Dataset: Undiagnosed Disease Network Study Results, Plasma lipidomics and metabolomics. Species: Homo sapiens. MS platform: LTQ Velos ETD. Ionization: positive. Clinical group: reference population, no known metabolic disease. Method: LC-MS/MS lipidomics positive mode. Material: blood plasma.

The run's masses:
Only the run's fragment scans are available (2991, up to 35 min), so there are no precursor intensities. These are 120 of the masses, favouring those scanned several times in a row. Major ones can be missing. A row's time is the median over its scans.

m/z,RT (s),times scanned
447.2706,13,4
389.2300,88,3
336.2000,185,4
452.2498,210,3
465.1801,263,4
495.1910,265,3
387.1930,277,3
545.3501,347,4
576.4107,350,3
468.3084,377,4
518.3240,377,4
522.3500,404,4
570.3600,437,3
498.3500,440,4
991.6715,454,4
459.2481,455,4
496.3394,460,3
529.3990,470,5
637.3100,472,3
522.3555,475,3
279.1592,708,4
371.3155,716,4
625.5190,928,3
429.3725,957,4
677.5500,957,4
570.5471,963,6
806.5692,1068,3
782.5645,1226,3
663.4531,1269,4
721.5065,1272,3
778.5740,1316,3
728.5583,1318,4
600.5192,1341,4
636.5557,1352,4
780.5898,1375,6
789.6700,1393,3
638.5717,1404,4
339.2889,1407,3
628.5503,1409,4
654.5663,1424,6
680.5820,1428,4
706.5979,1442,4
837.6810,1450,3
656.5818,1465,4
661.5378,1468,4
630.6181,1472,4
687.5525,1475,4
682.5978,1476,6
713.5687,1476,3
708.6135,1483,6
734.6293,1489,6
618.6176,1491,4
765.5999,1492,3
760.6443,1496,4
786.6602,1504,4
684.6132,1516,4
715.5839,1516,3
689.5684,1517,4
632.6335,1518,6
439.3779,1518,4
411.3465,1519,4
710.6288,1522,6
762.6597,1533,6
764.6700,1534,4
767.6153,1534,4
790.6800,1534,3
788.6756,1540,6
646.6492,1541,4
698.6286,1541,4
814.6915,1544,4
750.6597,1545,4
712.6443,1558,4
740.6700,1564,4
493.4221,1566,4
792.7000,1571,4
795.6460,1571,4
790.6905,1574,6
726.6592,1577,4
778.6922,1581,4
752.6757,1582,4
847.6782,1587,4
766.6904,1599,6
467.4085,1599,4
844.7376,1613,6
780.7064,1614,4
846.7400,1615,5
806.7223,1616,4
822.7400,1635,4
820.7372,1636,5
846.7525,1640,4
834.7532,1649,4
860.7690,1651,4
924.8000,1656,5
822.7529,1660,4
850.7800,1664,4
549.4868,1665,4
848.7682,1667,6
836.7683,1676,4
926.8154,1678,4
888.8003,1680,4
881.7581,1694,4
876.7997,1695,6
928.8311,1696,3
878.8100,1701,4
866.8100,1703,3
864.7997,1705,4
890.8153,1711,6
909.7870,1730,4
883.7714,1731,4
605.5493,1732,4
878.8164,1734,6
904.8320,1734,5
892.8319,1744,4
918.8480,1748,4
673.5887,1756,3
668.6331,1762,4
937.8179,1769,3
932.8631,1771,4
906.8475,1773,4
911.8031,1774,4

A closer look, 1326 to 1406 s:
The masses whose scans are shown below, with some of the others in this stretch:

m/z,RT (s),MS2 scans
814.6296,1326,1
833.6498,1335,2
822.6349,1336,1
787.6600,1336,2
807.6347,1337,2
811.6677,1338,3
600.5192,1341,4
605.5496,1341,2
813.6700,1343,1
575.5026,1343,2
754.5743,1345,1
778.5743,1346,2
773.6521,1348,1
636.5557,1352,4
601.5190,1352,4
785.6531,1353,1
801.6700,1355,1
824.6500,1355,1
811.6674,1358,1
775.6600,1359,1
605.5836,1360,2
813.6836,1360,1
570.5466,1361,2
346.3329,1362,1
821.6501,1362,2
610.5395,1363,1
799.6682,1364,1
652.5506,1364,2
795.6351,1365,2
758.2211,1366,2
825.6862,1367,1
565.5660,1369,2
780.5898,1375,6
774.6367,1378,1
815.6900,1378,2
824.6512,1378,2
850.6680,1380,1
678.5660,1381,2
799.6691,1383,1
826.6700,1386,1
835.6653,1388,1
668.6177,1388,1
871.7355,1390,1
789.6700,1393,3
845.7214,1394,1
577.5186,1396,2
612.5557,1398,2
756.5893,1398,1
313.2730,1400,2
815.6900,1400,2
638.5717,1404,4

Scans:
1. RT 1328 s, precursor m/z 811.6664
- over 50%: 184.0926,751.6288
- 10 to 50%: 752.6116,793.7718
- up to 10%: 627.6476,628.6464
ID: The ion is C47H92N2O6P+. This scan alone may not settle the call. Much of the strong signal is not assigned to this ion.

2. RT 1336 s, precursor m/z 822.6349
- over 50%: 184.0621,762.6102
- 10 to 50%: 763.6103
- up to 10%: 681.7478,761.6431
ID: Best ion formula, uncertain: C48H89NO7P+. This scan alone may not settle the call.

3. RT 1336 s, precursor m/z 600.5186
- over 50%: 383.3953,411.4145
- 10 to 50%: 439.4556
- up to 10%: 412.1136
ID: The ion is C35H70NO6+. This scan alone may not settle the call.

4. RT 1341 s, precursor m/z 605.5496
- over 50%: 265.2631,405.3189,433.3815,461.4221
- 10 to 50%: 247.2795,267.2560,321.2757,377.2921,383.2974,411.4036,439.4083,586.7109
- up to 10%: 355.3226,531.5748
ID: The ion is C39H73O4+. This scan alone may not settle the call. Much of the strong signal is not assigned to this ion.

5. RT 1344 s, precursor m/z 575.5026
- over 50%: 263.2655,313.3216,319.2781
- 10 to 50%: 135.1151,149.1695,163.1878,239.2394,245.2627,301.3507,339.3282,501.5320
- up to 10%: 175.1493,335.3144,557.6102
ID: Best ion formula, uncertain: C37H67O4+. This scan alone may not settle the call. Much of the strong signal is not assigned to this ion.

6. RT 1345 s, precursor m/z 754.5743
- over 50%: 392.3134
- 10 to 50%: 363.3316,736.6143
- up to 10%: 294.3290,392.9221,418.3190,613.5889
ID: Best ion formula, uncertain: C43H81NO7P+. This scan alone may not settle the call.

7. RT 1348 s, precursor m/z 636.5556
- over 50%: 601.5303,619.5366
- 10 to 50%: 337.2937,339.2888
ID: Best ion formula, uncertain: C39H74NO5+. Much of the strong signal is not assigned to this ion.

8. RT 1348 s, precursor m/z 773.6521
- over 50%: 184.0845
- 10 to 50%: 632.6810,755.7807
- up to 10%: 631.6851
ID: Likely the lipid PE-Cer 42:1;O2 (C44H89N2O6P, [M+H]+). This scan alone may not settle the call. Confidence 0.75.
Peak formulas, by exact mass:
  184.0845 C8H12N2O3+•
  631.6851 C43H87N2+

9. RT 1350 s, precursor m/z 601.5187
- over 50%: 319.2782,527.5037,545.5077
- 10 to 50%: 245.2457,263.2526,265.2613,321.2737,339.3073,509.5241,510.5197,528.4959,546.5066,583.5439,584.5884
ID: Best ion formula, uncertain: C39H69O4+. Much of the strong signal is not assigned to this ion.

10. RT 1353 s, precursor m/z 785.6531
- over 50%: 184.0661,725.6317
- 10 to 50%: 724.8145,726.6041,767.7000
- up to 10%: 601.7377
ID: Best ion formula, uncertain: C45H90N2O6P+. This scan alone may not settle the call.

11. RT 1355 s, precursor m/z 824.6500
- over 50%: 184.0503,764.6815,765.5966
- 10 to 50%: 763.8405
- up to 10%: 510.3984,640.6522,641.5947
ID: The ion is C48H91NO7P+. This scan alone may not settle the call.

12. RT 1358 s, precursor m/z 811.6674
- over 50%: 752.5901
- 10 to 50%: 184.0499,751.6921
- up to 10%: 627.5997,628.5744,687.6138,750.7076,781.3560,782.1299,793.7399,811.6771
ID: The ion is C47H92N2O6P+. This scan alone may not settle the call.

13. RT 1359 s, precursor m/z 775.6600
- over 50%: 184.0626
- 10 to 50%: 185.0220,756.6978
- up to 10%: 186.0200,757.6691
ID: Best ion formula, uncertain: C44H90N2O6P+. The selected precursor is its M+2 isotope peak.

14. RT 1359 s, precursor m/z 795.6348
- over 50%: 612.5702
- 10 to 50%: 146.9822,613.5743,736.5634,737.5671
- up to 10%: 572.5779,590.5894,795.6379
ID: C44H89N2NaO6P+; most likely C44H89N2O6P as [M+Na]+. No structure assigned. Confidence 0.78.
Peak formulas, by exact mass:
  146.9822 C2H5NaO4P+
  736.5634 C41H80NNaO6P+
  795.6379 C44H89N2NaO6P+ precursor

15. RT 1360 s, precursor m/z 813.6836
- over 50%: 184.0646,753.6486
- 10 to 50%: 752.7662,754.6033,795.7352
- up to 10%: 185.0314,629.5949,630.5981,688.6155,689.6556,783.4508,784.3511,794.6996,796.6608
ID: Best ion formula, uncertain: C47H94N2O6P+. This scan alone may not settle the call.

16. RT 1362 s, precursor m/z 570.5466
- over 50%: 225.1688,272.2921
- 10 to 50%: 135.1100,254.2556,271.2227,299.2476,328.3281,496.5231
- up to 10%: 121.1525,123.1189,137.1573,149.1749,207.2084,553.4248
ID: Best ion formula, uncertain: C35H72NO4+. This scan alone may not settle the call.

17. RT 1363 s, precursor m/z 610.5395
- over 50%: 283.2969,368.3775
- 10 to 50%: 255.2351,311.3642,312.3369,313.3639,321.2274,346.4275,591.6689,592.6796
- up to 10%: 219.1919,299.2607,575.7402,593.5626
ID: Best ion formula, uncertain: C37H72NO5+. This scan alone may not settle the call.

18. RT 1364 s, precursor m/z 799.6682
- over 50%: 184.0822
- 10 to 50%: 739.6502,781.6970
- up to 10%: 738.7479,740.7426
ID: The ion is C46H92N2O6P+. Another ion of the same compound would help confirm this.

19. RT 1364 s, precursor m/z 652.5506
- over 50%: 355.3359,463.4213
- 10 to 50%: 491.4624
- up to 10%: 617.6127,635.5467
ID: Best ion formula, uncertain: C39H74NO6+.
Peak formulas, by exact mass:
  355.3359 C26H43+
  491.4624 C36H59+

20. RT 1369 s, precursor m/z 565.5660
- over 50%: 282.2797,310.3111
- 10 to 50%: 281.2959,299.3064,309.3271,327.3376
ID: [M+H]+ of C36H72N2O2; probably N-[2-(hexadecanoylamino)ethyl]octadecanamide, CCCCCCCCCCCCCCCCCC(=O)NCCNC(=O)CCCCCCCCCCCCCCC or a near isomer. Confidence 0.73. Class: Fatty Acyls.
Peak formulas, by exact mass:
  281.2959 C18H37N2+
  282.2797 C18H36NO+
  299.3064 C18H39N2O+
  309.3271 C20H41N2+
  310.3111 C20H40NO+
  327.3376 C20H43N2O+

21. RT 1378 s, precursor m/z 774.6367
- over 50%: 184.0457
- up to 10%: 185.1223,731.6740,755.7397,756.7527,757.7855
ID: Best ion formula, uncertain: C44H89NO7P+.

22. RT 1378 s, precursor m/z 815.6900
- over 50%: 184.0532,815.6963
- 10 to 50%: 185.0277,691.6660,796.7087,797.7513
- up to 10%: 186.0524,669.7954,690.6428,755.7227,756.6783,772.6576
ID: Likely the lipid SM 42:2;O2 (C47H93N2O6P, [M+H]+). The selected precursor is its M+2 isotope peak. Confidence 0.77.

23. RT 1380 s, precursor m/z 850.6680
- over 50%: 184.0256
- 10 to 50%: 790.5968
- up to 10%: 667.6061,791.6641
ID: Best ion formula, uncertain: C50H93NO7P+. This scan alone may not settle the call.

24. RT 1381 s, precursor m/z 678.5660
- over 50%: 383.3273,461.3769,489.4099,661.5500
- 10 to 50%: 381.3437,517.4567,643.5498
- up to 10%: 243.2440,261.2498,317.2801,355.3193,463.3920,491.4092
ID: The ion is C41H76NO6+. This scan alone may not settle the call. Much of the strong signal is not assigned to this ion.

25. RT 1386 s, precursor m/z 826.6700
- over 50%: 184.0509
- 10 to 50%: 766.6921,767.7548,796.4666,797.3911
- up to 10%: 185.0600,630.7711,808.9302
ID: Best ion formula, uncertain: C48H93NO7P+. This scan alone may not settle the call.

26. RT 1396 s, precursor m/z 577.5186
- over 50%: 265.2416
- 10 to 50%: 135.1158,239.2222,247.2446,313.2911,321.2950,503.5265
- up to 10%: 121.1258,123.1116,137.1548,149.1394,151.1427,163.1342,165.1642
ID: Best ion formula, uncertain: C37H69O4+. Much of the strong signal is not assigned to this ion.

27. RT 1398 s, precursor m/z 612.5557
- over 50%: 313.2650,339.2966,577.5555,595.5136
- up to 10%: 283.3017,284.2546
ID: The ion is C37H74NO5+. This scan alone may not settle the call. Much of the strong signal is not assigned to this ion.

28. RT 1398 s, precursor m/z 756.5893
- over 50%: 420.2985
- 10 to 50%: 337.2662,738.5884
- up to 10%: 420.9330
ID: Best ion formula, uncertain: C43H83NO7P+. Confidence 0.64.

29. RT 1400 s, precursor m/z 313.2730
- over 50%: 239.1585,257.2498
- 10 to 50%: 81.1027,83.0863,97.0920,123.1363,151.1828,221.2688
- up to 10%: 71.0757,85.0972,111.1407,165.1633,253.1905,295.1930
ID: Best ion formula, uncertain: C19H37O3+. Much of the strong signal is not assigned to this ion.

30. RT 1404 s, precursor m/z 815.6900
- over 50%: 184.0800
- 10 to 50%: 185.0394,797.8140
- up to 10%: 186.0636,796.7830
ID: Best ion formula, uncertain: C47H94N2O6P+. The selected precursor is its M+2 isotope peak.

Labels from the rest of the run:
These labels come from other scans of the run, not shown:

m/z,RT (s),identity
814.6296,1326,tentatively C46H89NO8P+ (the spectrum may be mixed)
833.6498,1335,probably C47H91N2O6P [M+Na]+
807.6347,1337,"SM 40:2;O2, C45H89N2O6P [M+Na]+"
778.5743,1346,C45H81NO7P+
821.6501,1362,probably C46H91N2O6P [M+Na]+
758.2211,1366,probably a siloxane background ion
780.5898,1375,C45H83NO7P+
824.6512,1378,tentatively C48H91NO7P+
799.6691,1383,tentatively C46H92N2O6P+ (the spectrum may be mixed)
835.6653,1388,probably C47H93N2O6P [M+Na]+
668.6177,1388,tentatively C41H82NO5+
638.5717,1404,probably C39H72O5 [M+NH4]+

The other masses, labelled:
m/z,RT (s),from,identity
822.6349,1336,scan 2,tentatively C48H89NO7P+
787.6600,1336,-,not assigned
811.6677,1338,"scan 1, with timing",probably [M+H]+ of the molecule that gives 833.6498 (C47H91N2O6P)
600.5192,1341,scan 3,probably C35H70NO6+
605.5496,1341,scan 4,probably C39H73O4+ (the spectrum may be mixed)
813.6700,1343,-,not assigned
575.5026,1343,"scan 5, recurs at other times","tentatively C37H67O4+ (the spectrum may be mixed) (perhaps background, or a peak's tail)"
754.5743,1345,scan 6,tentatively C43H81NO7P+
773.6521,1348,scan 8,"likely PE-Cer 42:1;O2, C44H89N2O6P [M+H]+"
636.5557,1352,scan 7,tentatively C39H74NO5+ (the spectrum may be mixed)
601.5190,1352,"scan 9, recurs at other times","tentatively C39H69O4+ (the spectrum may be mixed) (perhaps background, or a peak's tail)"
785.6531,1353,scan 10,tentatively C45H90N2O6P+
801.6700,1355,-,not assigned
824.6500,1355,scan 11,probably C48H91NO7P+
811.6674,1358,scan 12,probably C47H92N2O6P+
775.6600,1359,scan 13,perhaps an isotope peak of C44H90N2O6P+
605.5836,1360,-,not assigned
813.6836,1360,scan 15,tentatively C47H94N2O6P+
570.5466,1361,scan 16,tentatively C35H72NO4+
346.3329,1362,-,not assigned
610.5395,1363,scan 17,tentatively C37H72NO5+
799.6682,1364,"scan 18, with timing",probably [M+H]+ of the molecule that gives 821.6501 (C46H91N2O6P)
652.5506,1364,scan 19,tentatively C39H74NO6+
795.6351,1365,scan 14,probably C44H89N2O6P [M+Na]+
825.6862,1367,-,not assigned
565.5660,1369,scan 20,"likely N-[2-(hexadecanoylamino)ethyl]octadecanamide or an isomer, C36H72N2O2 [M+H]+, usually a lab contaminant"
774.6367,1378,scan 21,tentatively C44H89NO7P+
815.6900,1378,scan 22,perhaps an isotope peak of C47H94N2O6P+
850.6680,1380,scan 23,tentatively C50H93NO7P+
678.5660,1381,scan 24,probably C41H76NO6+ (the spectrum may be mixed)
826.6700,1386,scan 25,tentatively C48H93NO7P+
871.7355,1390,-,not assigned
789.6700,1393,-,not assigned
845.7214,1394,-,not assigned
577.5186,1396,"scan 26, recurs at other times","tentatively C37H69O4+ (the spectrum may be mixed) (perhaps background, or a peak's tail)"
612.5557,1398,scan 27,probably C37H74NO5+ (the spectrum may be mixed)
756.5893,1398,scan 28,tentatively C43H83NO7P+
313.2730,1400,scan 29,tentatively C19H37O3+ (the spectrum may be mixed)
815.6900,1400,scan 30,perhaps an isotope peak of C47H94N2O6P+

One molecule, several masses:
- At 1335 s, 2 masses probably come from one molecule, C47H91N2O6P: 833.6498 [M+Na]+ and 811.6677 [M+H]+.
- At 1362 s, 2 masses probably come from one molecule, C46H91N2O6P: 821.6501 [M+Na]+ and 799.6682 [M+H]+.